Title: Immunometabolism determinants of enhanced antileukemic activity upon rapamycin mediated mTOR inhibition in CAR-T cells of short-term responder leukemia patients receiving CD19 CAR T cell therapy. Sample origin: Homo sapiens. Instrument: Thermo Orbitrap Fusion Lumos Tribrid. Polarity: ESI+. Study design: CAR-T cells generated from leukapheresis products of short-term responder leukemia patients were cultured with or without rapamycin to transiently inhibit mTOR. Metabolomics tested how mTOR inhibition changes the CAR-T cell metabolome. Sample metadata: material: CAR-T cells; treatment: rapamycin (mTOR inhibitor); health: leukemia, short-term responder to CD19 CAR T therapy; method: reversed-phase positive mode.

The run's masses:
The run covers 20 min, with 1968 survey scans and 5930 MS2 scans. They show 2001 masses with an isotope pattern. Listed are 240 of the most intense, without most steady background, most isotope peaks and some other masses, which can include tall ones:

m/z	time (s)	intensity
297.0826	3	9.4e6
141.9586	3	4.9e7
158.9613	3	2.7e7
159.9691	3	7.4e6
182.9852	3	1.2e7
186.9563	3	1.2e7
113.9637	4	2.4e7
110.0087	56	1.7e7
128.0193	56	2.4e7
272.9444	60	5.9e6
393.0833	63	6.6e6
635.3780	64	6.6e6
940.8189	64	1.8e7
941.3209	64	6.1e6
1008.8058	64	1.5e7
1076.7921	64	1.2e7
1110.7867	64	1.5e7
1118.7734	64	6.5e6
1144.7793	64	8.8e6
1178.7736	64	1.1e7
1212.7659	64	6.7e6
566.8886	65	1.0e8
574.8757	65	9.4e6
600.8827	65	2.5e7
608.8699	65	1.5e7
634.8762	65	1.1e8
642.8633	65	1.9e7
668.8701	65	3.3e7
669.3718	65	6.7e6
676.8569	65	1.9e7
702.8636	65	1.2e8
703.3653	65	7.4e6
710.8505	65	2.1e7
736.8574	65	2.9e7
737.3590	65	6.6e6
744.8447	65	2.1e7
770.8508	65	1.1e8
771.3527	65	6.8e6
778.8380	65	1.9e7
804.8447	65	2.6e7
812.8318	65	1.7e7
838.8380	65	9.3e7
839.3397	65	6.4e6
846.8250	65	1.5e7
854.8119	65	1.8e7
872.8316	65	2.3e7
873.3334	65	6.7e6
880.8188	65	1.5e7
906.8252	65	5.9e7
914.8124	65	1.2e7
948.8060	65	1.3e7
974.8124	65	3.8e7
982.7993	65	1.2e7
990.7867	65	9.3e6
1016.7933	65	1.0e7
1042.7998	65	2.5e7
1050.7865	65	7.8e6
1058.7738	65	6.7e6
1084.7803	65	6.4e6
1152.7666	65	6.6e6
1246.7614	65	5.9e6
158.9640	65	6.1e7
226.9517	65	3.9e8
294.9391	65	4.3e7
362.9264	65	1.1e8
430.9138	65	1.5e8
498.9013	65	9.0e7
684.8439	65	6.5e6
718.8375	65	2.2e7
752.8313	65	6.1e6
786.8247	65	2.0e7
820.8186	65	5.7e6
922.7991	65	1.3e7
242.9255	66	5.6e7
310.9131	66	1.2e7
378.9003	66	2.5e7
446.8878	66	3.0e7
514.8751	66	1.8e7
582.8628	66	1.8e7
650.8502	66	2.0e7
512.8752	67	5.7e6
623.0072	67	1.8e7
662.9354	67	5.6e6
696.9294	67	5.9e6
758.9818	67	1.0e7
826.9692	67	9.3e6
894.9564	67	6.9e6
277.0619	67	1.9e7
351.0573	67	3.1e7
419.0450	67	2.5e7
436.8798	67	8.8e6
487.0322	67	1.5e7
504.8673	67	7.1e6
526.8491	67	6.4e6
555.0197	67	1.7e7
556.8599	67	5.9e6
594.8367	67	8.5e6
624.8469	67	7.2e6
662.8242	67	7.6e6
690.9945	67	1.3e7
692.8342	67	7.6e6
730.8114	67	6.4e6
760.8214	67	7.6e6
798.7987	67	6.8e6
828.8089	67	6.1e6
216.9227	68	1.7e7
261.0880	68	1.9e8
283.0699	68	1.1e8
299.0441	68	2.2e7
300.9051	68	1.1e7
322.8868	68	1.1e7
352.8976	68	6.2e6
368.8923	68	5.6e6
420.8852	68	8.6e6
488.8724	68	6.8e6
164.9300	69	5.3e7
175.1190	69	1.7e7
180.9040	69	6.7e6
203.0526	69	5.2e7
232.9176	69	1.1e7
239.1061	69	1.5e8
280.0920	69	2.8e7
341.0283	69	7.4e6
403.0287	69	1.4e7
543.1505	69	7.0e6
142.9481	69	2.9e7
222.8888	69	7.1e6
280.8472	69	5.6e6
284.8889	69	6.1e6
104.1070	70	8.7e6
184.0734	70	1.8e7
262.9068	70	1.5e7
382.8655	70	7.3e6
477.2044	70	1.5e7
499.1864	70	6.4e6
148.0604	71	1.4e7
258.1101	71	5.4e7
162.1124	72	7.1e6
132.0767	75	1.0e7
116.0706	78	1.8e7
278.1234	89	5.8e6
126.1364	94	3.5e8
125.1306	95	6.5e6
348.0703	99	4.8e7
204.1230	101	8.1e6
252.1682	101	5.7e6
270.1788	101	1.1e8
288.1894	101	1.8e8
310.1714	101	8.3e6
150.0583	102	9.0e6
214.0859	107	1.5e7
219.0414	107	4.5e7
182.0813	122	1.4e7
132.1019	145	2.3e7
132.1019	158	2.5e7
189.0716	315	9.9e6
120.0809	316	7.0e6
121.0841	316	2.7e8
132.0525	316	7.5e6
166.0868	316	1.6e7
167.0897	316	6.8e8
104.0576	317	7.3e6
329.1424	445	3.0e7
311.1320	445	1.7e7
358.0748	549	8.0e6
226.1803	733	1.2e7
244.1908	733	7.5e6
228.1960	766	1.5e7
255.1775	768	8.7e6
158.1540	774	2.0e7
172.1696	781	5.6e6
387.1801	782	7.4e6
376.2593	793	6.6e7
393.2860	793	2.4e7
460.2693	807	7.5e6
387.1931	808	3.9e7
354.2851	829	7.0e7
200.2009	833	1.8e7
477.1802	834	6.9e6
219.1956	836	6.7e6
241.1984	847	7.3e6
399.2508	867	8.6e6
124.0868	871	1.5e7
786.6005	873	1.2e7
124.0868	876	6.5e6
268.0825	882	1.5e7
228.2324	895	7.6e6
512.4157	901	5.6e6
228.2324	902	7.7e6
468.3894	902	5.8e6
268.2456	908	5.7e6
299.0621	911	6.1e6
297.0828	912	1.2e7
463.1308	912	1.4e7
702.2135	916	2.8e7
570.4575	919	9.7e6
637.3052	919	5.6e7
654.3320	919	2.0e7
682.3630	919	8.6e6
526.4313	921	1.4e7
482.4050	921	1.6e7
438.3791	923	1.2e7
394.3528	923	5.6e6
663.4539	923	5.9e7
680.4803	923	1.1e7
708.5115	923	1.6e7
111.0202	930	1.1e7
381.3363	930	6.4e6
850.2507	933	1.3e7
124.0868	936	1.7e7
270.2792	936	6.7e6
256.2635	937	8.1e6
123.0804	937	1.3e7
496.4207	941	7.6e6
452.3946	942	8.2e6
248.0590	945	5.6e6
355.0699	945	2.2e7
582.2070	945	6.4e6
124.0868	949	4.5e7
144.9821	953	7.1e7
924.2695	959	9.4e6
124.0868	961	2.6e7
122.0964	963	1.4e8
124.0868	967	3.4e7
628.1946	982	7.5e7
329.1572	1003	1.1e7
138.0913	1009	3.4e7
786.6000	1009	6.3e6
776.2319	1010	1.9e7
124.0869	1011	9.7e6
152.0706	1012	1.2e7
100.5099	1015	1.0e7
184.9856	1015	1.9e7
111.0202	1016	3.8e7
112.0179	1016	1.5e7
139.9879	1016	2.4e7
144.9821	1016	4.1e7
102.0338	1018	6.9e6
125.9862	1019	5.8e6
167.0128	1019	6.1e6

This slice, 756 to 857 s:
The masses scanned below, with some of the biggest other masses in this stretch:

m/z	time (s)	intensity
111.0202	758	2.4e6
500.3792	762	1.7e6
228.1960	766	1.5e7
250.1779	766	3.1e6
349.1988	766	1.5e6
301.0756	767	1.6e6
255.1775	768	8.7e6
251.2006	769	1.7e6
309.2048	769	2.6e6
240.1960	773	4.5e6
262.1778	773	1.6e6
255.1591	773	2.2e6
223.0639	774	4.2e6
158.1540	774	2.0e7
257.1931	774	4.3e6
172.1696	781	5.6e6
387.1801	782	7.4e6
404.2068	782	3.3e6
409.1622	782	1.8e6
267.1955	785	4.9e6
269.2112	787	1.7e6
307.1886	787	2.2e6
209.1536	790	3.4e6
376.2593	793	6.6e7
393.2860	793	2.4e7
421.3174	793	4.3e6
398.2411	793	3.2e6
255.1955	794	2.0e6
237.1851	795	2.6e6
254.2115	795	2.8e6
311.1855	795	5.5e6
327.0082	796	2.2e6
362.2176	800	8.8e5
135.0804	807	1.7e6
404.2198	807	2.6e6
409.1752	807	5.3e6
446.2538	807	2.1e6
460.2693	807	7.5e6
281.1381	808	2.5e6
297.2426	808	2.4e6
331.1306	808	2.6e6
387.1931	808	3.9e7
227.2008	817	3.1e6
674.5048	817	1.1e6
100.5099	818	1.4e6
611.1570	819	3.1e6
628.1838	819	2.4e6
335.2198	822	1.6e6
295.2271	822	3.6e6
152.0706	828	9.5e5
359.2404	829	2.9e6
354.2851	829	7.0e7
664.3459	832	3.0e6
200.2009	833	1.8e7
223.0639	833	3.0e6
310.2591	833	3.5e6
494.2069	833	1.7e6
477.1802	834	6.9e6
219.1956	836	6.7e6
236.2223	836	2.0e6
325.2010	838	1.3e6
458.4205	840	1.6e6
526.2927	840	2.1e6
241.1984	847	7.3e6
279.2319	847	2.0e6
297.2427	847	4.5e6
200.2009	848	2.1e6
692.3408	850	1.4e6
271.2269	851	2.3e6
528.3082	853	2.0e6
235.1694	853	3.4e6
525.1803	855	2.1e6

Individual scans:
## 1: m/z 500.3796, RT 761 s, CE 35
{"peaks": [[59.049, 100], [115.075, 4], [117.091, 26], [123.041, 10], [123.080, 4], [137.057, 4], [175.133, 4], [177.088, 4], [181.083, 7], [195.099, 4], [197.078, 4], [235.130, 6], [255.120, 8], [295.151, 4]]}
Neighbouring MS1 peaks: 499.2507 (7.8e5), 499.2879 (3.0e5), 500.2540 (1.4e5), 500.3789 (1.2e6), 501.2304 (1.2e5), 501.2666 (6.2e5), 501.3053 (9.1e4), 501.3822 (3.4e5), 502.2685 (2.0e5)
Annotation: [M+NH4]+ of C24H50O9, probably PPG (8), CC(O)COC(C)COC(C)COC(C)COC(C)COC(C)COC(C)COC(C)CO.
Candidates for C24H50O9 [M+NH4]+, with the chance of each:
PPG (8), CC(O)COC(C)COC(C)COC(C)COC(C)COC(C)COC(C)COC(C)CO 0.86
other 0.14
Peaks:
59.049: C3H7O+
115.075: C6H11O2+
117.091: C6H13O2+
175.133: C9H19O3+

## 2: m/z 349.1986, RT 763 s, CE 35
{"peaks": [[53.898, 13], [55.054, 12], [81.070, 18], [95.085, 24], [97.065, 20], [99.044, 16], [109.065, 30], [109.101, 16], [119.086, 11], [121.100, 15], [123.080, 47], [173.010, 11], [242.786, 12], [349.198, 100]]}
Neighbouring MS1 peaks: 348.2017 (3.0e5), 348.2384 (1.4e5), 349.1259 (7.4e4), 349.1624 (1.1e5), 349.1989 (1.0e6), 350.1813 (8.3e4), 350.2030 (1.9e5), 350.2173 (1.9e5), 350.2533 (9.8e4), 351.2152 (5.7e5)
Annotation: Tentative composition C18H30NaO5+. This spectrum alone may not be enough to confirm it.
Peaks:
55.054: C4H7+
81.070: C6H9+
95.085: C7H11+
97.065: C6H9O+
99.044: C5H7O2+
109.065: C7H9O+
109.101: C8H13+
119.086: C9H11+
121.100: C9H13+
123.080: C8H11O+
349.198: C18H30NaO5+ precursor

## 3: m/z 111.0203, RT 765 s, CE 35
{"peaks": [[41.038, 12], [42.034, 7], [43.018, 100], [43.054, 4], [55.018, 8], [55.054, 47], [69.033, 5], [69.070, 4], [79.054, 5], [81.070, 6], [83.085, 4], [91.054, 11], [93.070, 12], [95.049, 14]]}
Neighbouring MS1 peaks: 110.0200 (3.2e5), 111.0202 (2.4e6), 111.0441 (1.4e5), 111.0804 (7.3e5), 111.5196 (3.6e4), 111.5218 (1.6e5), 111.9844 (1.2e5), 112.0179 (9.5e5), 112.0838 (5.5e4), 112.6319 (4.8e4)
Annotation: Low-mass fragments fit 55.018 C3H3O+, 43.018 C2H3O+. No formula scored well. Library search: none.

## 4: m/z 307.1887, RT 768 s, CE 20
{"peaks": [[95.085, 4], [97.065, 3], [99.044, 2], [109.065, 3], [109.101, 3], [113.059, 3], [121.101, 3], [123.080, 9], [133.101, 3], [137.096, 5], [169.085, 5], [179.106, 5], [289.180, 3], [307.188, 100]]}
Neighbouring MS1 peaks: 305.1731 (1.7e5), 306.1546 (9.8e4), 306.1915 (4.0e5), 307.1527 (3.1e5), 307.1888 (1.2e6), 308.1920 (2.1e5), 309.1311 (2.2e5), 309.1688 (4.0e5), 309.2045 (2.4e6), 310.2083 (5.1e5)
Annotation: Low-mass fragments fit 169.085 C9H13O3+, 137.096 C9H13O+, 133.101 C10H13+, 123.080 C8H11O+, 121.101 C9H13+, 113.059 C6H9O2+, 109.101 C8H13+, 109.065 C7H9O+, 99.044 C5H7O2+, 97.065 C6H9O+, 95.085 C7H11+. Ranked ion formulas (unconfirmed): C16H28NaO4+, score 0.18. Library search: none.

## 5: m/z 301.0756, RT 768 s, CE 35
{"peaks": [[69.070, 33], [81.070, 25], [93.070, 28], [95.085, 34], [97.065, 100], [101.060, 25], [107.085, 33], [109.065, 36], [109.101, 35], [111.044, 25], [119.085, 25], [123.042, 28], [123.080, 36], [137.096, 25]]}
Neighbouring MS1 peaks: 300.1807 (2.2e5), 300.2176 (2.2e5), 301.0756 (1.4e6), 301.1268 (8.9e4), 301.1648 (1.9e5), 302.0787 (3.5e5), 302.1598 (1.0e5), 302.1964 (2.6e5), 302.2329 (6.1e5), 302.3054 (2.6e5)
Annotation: Composition C18H15NaOP+; not identified further. This ion alone may not settle the call.

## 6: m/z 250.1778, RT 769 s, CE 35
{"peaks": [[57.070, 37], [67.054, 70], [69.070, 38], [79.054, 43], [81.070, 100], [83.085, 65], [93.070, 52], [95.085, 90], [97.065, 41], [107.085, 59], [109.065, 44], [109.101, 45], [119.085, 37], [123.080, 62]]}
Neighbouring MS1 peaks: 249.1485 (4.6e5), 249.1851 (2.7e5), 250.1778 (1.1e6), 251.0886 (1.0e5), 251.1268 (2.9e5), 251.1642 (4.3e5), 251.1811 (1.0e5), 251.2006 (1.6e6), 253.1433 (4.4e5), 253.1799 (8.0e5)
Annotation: C13H25NNaO2+; most likely C13H25NO2 as [M+Na]+. No structure assigned. This ion alone may not settle the call.
Peaks:
57.070: C4H9+
67.054: C5H7+
69.070: C5H9+
79.054: C6H7+
81.070: C6H9+
83.085: C6H11+
93.070: C7H9+
95.085: C7H11+
97.065: C6H9O+
107.085: C8H11+
109.065: C7H9O+
109.101: C8H13+
119.085: C9H11+
123.080: C8H11O+

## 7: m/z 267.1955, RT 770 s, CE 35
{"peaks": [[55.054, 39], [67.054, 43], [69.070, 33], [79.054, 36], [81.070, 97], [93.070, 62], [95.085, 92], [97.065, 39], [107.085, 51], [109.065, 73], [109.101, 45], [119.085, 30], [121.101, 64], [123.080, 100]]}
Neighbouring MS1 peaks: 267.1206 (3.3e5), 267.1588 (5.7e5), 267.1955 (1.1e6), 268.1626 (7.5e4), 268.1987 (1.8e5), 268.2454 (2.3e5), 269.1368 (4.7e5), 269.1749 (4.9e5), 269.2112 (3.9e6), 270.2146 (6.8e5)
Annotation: Composition C16H27O3+; not identified further.
Peaks:
55.054: C4H7+
67.054: C5H7+
69.070: C5H9+
79.054: C6H7+
81.070: C6H9+
93.070: C7H9+
95.085: C7H11+
97.065: C6H9O+
107.085: C8H11+
109.065: C7H9O+
109.101: C8H13+
119.085: C9H11+
121.101: C9H13+
123.080: C8H11O+

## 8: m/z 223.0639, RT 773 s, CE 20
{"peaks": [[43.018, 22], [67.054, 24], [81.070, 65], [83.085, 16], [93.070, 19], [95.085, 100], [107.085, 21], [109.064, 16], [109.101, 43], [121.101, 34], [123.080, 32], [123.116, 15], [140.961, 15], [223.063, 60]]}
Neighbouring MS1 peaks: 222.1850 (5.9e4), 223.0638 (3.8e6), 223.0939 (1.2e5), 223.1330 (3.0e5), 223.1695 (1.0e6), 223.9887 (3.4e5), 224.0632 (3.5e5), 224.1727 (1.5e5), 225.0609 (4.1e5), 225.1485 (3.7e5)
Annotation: Low-mass fragments fit 109.064 C7H9O+, 107.085 C8H11+, 95.085 C7H11+, 93.070 C7H9+, 83.085 C6H11+, 81.070 C6H9+, 67.054 C5H7+, 43.018 C2H3O+. No formula scored well. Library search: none.

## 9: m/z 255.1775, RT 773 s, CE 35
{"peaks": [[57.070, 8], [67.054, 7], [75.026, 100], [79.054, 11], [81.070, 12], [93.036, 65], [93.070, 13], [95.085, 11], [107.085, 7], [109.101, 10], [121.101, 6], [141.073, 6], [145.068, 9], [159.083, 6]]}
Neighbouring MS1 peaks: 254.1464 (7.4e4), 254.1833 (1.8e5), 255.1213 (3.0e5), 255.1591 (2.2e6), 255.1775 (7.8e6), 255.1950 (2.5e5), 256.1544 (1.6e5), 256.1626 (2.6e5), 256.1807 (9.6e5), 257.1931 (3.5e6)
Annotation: Ranked ion formulas (unconfirmed): C15H27OS+, score 0.82. If C15H27OS+: fragment formulas: 159.083 C8H15OS+, 145.068 C7H13OS+, 141.073 C8H13S+, 121.101 C9H13+, 109.101 C8H13+, 107.085 C8H11+, 95.085 C7H11+, 93.070 C7H9+, 93.036 C3H9OS+, 81.070 C6H9+, 79.054 C6H7+, 75.026 C3H7S+, 67.054 C5H7+, 57.070 C4H9+. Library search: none.

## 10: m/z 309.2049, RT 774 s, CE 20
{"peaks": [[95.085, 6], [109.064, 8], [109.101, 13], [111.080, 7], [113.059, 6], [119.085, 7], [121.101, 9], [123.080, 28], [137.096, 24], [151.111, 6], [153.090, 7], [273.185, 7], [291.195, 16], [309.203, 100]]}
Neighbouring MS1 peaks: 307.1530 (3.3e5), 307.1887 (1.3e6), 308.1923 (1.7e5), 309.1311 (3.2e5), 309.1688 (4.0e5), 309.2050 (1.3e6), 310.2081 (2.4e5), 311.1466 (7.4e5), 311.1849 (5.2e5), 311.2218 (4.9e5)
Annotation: Precursor loses H2O to 291.195. Low-mass fragments fit 151.111 C10H15O+, 137.096 C9H13O+, 123.080 C8H11O+, 121.101 C9H13+, 119.085 C9H11+, 113.059 C6H9O2+, 111.080 C7H11O+, 109.101 C8H13+, 109.064 C7H9O+, 95.085 C7H11+. No formula scored well. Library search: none.

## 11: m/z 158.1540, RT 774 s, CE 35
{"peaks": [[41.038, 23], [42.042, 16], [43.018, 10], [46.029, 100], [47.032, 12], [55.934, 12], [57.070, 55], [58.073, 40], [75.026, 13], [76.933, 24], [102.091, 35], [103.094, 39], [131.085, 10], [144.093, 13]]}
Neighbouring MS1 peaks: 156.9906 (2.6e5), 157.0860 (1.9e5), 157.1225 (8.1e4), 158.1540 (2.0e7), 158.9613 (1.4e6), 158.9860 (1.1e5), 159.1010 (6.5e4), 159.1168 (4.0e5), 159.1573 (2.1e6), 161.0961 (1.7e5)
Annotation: C9H20NO+; most likely C9H19NO as [M+H]+. No structure assigned.
Peaks:
41.038: C3H5+
43.018: C2H3O+
46.029: CH4NO+
57.070: C4H9+
102.091: C5H12NO+ (loss of C4H8)

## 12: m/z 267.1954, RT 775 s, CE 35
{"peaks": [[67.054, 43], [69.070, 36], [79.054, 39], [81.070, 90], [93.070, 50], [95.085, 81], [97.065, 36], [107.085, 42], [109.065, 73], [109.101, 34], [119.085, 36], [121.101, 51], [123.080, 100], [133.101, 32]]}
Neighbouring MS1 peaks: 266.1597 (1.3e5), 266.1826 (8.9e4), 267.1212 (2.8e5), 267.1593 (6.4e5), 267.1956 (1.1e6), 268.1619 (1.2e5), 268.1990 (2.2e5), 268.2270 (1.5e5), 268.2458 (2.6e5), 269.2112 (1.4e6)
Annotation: Composition C16H27O3+; not identified further.
Peaks:
67.054: C5H7+
69.070: C5H9+
79.054: C6H7+
81.070: C6H9+
93.070: C7H9+
95.085: C7H11+
97.065: C6H9O+
107.085: C8H11+
109.065: C7H9O+
109.101: C8H13+
119.085: C9H11+
121.101: C9H13+
123.080: C8H11O+
133.101: C10H13+

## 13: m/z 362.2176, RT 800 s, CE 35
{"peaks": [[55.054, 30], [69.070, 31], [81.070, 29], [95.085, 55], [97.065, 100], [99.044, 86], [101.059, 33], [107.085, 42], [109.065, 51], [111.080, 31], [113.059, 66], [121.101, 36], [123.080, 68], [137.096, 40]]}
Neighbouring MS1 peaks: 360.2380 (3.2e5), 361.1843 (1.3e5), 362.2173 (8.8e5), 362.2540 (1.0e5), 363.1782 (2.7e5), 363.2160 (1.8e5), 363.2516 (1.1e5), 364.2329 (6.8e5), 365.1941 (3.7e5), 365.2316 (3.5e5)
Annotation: C17H32NO7+; most likely C17H28O7 as [M+NH4]+. No structure assigned.
Peaks:
55.054: C4H7+
69.070: C5H9+
81.070: C6H9+
95.085: C7H11+
97.065: C6H9O+
99.044: C5H7O2+
101.059: C5H9O2+
107.085: C8H11+
109.065: C7H9O+
111.080: C7H11O+
113.059: C6H9O2+
121.101: C9H13+
123.080: C8H11O+
137.096: C9H13O+

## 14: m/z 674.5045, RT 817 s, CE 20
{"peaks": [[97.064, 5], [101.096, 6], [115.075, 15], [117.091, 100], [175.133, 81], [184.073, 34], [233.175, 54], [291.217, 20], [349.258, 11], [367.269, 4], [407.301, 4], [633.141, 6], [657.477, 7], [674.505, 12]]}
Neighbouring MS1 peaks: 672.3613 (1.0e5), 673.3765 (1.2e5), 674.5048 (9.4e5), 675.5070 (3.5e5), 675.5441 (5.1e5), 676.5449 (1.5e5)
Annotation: Low-mass fragments fit 117.091 C6H13O2+, 115.075 C6H11O2+, 101.096 C6H13O+. No formula scored well. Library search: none.

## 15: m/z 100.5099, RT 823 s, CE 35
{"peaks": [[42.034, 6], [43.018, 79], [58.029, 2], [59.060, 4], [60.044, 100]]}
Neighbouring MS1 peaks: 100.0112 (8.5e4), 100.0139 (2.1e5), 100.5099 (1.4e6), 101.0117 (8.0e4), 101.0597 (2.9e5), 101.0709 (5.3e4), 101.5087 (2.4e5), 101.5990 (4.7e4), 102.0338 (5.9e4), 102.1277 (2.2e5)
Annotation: No formula scored well. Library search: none.

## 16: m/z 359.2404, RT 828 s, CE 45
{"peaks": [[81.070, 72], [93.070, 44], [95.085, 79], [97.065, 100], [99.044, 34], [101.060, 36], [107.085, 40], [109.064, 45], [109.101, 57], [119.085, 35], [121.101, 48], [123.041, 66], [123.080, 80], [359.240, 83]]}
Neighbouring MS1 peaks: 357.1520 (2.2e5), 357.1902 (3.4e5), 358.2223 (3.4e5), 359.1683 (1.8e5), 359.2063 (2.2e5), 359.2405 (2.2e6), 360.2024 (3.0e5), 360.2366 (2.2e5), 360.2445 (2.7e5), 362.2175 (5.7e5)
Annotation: C17H36NaO6+; most likely C17H36O6 as [M+Na]+. No structure assigned. Class: Organooxygen compounds. This ion alone may not settle the call.
Peaks:
81.070: C6H9+
93.070: C7H9+
95.085: C7H11+
97.065: C6H9O+
99.044: C5H7O2+
101.060: C5H9O2+
107.085: C8H11+
109.064: C7H9O+
109.101: C8H13+
119.085: C9H11+
121.101: C9H13+
123.080: C8H11O+
359.240: C17H36NaO6+ precursor

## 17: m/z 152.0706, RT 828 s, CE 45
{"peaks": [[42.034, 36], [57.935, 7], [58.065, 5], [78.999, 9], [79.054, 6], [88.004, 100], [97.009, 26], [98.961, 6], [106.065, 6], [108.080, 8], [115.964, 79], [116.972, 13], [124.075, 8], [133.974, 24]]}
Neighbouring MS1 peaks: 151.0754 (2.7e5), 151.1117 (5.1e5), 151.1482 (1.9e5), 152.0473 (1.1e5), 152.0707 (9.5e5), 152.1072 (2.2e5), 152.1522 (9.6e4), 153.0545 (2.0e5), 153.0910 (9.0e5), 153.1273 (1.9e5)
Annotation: Tentative composition C8H10NO2+. Much of the strong signal is not assigned to this ion.

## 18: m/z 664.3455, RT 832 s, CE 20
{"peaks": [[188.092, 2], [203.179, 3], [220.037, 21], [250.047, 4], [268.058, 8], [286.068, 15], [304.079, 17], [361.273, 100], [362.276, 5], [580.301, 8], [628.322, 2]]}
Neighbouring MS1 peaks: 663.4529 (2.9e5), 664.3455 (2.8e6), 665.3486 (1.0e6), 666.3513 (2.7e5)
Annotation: C31H55NO12P+; most likely C31H54NO12P as [M+H]+. No structure assigned.
Candidates for C31H54NO12P [M+H]+, with the chance of each:
CCCCCC=CCC=CCC=CCC=CCCCC(=O)OC(CO)COP(=O)(O)OCCNCC1(O)OCC(O)C(O)C1O (in silico) 0.15
CCCCCC=CCC=CCC=CCC=CCCCC(=O)OCC(O)COP(=O)(O)OCCNCC1(O)OCC(O)C(O)C1O (in silico) 0.06
other 0.79
Peaks:
220.037: C7H11NO5P+
268.058: C8H15NO7P+
286.068: C8H17NO8P+
304.079: C8H19NO9P+
361.273: C23H37O3+
580.301: C30H47NO8P+

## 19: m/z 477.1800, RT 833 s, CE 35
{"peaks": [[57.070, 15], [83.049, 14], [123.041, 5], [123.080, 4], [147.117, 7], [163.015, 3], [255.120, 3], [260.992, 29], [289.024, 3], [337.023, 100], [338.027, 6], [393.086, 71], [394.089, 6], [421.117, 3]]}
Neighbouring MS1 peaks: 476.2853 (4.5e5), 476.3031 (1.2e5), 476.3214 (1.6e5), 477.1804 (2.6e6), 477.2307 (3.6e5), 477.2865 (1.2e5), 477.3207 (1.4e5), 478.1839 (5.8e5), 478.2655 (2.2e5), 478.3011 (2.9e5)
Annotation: C21H35O8P2+; most likely C21H34O8P2 as [M+H]+. No structure assigned.
Candidates for C21H34O8P2 [M+H]+, with the chance of each:
CCOP1(=O)OCC2(CO1)COP(=O)(Oc1ccc(C(C)(C)C)cc1C(C)(C)C)OC2 (in silico) 0.11
CCOP1(=O)OCC2(CO1)COP(=O)(Oc1c(C(C)(C)C)cccc1C(C)(C)C)OC2 (in silico) 0.04
other 0.85
Peaks:
57.070: C4H9+
83.049: C5H7O+
123.080: C8H11O+
147.117: C11H15+
260.992: C5H11O8P2+
337.023: C11H15O8P2+
393.086: C15H23O8P2+ (loss of C6H12)

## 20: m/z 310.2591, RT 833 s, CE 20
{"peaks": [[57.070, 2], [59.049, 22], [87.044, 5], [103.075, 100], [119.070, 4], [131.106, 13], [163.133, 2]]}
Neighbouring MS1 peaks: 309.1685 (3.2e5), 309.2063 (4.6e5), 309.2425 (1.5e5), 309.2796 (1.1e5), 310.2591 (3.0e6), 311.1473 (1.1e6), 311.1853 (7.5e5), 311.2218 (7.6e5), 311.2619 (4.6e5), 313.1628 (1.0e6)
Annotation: C15H36NO5+; most likely C15H32O5 as [M+NH4]+. No structure assigned.
Candidates for C15H32O5 [M+NH4]+, with the chance of each:
CCCCOCCOCCOCOCCOCCCC (in silico) 0.19
other 0.81
Peaks:
59.049: C3H7O+
87.044: C4H7O2+
103.075: C5H11O2+
131.106: C7H15O2+

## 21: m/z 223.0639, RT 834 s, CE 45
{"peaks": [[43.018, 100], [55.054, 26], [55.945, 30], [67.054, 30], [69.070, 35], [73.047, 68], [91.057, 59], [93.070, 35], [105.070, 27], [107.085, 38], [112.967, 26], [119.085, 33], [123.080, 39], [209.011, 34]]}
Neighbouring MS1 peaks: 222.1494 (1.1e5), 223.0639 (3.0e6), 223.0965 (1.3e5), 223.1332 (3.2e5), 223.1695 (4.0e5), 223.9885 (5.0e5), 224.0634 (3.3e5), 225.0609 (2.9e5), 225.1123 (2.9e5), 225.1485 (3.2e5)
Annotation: Low-mass fragments fit 119.085 C9H11+, 107.085 C8H11+, 105.070 C8H9+, 93.070 C7H9+, 69.070 C5H9+, 67.054 C5H7+, 55.054 C4H7+, 43.018 C2H3O+. No formula scored well. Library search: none.

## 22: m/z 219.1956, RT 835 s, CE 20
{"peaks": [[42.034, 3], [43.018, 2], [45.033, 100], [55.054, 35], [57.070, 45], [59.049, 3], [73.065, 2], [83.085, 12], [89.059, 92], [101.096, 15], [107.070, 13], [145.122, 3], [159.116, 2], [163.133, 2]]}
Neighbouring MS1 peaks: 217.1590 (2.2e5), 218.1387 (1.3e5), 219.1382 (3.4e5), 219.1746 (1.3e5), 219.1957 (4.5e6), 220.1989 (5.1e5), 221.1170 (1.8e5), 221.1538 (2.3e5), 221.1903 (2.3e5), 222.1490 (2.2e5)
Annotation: Tentatively 1-[2-(2-butoxyethoxy)ethoxy]butane, CCCCOCCOCCOCCCC (C12H26O3, [M+H]+).
Candidates for C12H26O3 [M+H]+, with the chance of each:
1-[2-(2-butoxyethoxy)ethoxy]butane, CCCCOCCOCCOCCCC 0.64
other 0.36
Peaks:
45.033: C2H5O+
55.054: C4H7+
57.070: C4H9+
83.085: C6H11+
101.096: C6H13O+
107.070: C4H11O3+

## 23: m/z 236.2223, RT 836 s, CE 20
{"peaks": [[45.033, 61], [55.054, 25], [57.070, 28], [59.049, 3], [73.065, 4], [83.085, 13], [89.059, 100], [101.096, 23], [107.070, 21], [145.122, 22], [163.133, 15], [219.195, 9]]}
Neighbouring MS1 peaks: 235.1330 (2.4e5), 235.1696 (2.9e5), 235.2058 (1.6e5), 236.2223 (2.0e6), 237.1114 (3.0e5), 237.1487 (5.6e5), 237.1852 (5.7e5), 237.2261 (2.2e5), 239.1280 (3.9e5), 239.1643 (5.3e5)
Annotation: Appears at about the same time as scan 22, and the two masses fit one molecule, C12H26O3, as [M+H]+ there and [M+NH4]+ here. [M+NH4]+ of C12H26O3, probably 1-[2-(2-butoxyethoxy)ethoxy]butane, CCCCOCCOCCOCCCC.
Candidates for C12H26O3 [M+NH4]+, with the chance of each:
1-[2-(2-butoxyethoxy)ethoxy]butane, CCCCOCCOCCOCCCC 0.74
other 0.26
Peaks:
45.033: C2H5O+
55.054: C4H7+
57.070: C4H9+ (*CCCC)
83.085: C6H11+
101.096: C6H13O+ (*CCOCCCC)
107.070: C4H11O3+
163.133: C8H19O3+ (*OCCOCCOCCCC)
219.195: C12H27O3+ (loss of NH3)

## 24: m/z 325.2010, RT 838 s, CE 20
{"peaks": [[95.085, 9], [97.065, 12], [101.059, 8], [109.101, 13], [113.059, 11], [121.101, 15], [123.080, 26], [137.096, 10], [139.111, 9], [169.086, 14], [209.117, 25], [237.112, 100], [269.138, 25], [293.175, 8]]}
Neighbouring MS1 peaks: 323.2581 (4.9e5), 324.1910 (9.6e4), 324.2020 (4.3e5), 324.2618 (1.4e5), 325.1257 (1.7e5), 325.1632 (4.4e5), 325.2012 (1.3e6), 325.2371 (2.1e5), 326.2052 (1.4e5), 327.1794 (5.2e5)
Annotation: Tentative composition C18H29O5+.
Peaks:
95.085: C7H11+
97.065: C6H9O+
101.059: C5H9O2+
109.101: C8H13+
113.059: C6H9O2+
121.101: C9H13+
123.080: C8H11O+
137.096: C9H13O+
139.111: C9H15O+
169.086: C9H13O3+
209.117: C12H17O3+
237.112: C13H17O4+ (loss of C5H12O)
269.138: C14H21O5+ (loss of C4H8)

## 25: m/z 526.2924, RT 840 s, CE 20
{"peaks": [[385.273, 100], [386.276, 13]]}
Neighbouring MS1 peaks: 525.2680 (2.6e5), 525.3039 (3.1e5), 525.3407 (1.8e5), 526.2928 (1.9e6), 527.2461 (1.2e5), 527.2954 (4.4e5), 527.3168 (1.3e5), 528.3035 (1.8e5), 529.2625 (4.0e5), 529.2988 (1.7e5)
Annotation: Level 3: LPE 22:6 | C27H44NO7P | [M+H]+.
Peaks:
385.273: C25H37O3+

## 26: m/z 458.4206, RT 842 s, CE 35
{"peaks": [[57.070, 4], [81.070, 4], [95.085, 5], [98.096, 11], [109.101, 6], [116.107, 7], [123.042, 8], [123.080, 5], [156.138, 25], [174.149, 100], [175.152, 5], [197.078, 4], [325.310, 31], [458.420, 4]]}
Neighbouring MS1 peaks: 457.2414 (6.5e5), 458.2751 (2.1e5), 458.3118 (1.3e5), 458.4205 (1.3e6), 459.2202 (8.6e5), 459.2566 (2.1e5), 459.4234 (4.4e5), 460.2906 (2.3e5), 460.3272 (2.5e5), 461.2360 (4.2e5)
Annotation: C27H56NO4+; most likely C27H55NO4 as [M+H]+. No structure assigned.
Candidates for C27H55NO4 [M+H]+, with the chance of each:
CCCCCCCCCCCCCCCCCC(=O)OC(C)CN(CC(C)O)CC(C)O (in silico) 0.10
other 0.90
Peaks:
57.070: C4H9+
95.085: C7H11+
98.096: C6H12N+
109.101: C8H13+
116.107: C6H14NO+
123.080: C8H11O+
156.138: C9H18NO+
174.149: C9H20NO2+
325.310: C21H41O2+
458.420: C27H56NO4+ precursor

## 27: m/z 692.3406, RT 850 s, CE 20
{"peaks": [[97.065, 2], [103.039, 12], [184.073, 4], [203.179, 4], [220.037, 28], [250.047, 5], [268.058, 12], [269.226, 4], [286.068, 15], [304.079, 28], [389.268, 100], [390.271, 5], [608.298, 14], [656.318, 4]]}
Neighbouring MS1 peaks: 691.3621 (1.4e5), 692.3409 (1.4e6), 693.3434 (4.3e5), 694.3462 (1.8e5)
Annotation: Ranked ion formulas (unconfirmed): C32H55NO13P+, score 0.86; C37H51NNaO10+, score 0.11. If C32H55NO13P+: fragments: 608.298 C31H47NO9P+, 389.268 C24H37O4+, 304.079 C8H19NO9P+, 286.068 C8H17NO8P+, 269.226 C20H29+, 268.058 C8H15NO7P+, 250.047 C8H13NO6P+, 220.037 C7H11NO5P+, 203.179 C15H23+, 184.073 C5H15NO4P+, 103.039 C4H7O3+. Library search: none.

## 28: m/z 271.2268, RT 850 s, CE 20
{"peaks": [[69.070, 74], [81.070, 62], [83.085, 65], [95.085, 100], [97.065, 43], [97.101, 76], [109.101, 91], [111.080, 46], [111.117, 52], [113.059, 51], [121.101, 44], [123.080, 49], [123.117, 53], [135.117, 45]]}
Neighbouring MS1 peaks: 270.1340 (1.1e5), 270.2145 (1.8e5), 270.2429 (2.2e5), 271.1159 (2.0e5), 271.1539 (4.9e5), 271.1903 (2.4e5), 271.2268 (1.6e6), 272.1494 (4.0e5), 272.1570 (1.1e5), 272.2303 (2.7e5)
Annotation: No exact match. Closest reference: FA 16:1 ([M+H-H2O]+ 237.2213), shifted by +34.0055 (+H2O2). Ion formula C16H31O3+. The link is tentative.
Peaks:
69.070: C5H9+
81.070: C6H9+
83.085: C6H11+
95.085: C7H11+
97.065: C6H9O+
97.101: C7H13+
109.101: C8H13+
111.080: C7H11O+
111.117: C8H15+
113.059: C6H9O2+
121.101: C9H13+
123.117: C9H15+
135.117: C10H15+

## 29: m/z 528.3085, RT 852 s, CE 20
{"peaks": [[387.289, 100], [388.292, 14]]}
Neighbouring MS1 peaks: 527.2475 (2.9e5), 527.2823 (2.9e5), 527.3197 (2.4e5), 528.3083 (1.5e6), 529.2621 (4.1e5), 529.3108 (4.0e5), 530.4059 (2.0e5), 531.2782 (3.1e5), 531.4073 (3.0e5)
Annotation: Lipid: LPE 22:5 (C27H46NO7P, [M+H]+). Double-bond position and branching are not determined.
Peaks:
387.289: C25H39O3+

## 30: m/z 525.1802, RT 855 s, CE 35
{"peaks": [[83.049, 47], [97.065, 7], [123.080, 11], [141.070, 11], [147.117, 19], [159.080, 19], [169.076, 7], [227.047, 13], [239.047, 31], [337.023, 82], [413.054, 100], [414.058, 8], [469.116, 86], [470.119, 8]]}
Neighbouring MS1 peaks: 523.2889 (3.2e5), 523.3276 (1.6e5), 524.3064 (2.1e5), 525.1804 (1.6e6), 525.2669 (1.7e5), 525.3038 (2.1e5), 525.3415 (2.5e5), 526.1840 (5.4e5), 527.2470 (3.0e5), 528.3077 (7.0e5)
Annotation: Precursor loses C4H8 to 469.116. Low-mass fragments fit 169.076 C11H9N2+, 147.117 C11H15+, 141.070 C11H9+, 123.080 C8H11O+, 97.065 C6H9O+, 83.049 C5H7O+. No formula scored well. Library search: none.

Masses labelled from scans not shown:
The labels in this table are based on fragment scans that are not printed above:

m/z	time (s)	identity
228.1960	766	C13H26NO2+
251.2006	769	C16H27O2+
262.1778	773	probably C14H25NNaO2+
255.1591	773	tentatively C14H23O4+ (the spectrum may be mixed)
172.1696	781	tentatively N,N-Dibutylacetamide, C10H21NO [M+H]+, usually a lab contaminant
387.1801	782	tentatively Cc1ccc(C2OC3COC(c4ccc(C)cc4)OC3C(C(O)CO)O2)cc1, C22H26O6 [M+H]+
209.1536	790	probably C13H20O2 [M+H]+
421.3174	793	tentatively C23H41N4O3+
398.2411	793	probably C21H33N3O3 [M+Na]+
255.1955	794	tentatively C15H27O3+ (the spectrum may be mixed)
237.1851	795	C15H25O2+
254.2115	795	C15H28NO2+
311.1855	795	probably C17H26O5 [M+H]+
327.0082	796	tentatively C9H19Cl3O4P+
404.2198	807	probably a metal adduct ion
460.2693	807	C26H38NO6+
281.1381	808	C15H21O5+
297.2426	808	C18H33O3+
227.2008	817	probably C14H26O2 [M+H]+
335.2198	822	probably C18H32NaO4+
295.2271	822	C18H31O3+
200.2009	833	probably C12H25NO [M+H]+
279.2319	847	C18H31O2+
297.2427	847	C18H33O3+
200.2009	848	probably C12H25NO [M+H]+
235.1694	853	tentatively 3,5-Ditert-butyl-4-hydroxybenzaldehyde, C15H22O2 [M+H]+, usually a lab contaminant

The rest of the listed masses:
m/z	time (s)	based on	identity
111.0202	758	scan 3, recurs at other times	unassigned (perhaps background, or a peak's tail)
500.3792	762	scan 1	likely PPG (8), C24H50O9 [M+NH4]+, usually a lab contaminant
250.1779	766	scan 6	probably C13H25NO2 [M+Na]+
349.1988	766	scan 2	tentatively C18H30NaO5+
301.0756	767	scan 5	probably C18H15NaOP+
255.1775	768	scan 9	unassigned
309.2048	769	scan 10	unassigned
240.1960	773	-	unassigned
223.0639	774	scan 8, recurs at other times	unassigned (perhaps background, or a peak's tail)
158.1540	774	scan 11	probably C9H19NO [M+H]+
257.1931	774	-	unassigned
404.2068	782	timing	probably [M+NH4]+ of the molecule that gives 387.1801 (C22H26O6)
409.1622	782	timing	probably [M+Na]+ of the molecule that gives 387.1801 (C22H26O6)
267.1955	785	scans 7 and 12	C16H27O3+
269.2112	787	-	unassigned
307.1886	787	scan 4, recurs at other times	unassigned (perhaps background, or a peak's tail)
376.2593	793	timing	probably [M+H]+ of the molecule that gives 398.2411 (C21H33N3O3)
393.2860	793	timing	probably [M+NH4]+ of the molecule that gives 398.2411 (C21H33N3O3)
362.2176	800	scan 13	probably C17H28O7 [M+NH4]+
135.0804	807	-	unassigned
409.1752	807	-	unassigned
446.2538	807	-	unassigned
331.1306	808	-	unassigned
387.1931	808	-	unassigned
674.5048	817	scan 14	unassigned
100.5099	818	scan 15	unassigned
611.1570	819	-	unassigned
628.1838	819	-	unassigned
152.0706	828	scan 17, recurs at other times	tentatively C8H10NO2+ (the spectrum may be mixed) (perhaps background, or a peak's tail)
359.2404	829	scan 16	probably C17H36O6 [M+Na]+
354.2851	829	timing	probably [M+NH4]+ of the molecule that gives 359.2404 (C17H36O6)
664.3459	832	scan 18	probably C31H54NO12P [M+H]+
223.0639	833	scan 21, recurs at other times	unassigned (perhaps background, or a peak's tail)
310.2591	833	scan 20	probably C15H32O5 [M+NH4]+
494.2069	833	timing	probably [M+NH4]+ of the molecule that gives 477.1802 (C21H34O8P2)
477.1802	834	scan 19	probably C21H34O8P2 [M+H]+
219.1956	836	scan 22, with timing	probably [M+H]+ of the molecule that gives 236.2223 (likely 1-[2-(2-butoxyethoxy)ethoxy]butane), usually a lab contaminant
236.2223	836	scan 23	likely 1-[2-(2-butoxyethoxy)ethoxy]butane, C12H26O3 [M+NH4]+, usually a lab contaminant
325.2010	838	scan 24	tentatively C18H29O5+
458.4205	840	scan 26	probably C27H55NO4 [M+H]+
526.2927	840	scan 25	LPE 22:6, C27H44NO7P [M+H]+
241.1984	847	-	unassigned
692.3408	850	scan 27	unassigned
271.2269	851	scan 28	C16H31O3+
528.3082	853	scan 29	LPE 22:5, C27H46NO7P [M+H]+
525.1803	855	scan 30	unassigned

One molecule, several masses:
- At 782 s, 3 masses probably come from one molecule, tentatively Cc1ccc(C2OC3COC(c4ccc(C)cc4)OC3C(C(O)CO)O2)cc1 (C22H26O6): 387.1801 [M+H]+, 409.1622 [M+Na]+ and 404.2068 [M+NH4]+.
- At 793 s, 3 masses probably come from one molecule, C21H33N3O3: 398.2411 [M+Na]+, 376.2593 [M+H]+ and 393.2860 [M+NH4]+.
- At 829 s, 2 masses probably come from one molecule, C17H36O6: 359.2404 [M+Na]+ and 354.2851 [M+NH4]+.
- At 834 s, 2 masses probably come from one molecule, C21H34O8P2: 477.1802 [M+H]+ and 494.2069 [M+NH4]+.
- At 836 s, 2 masses probably come from one molecule, likely 1-[2-(2-butoxyethoxy)ethoxy]butane (C12H26O3), usually a lab contaminant: 236.2223 [M+NH4]+ and 219.1956 [M+H]+.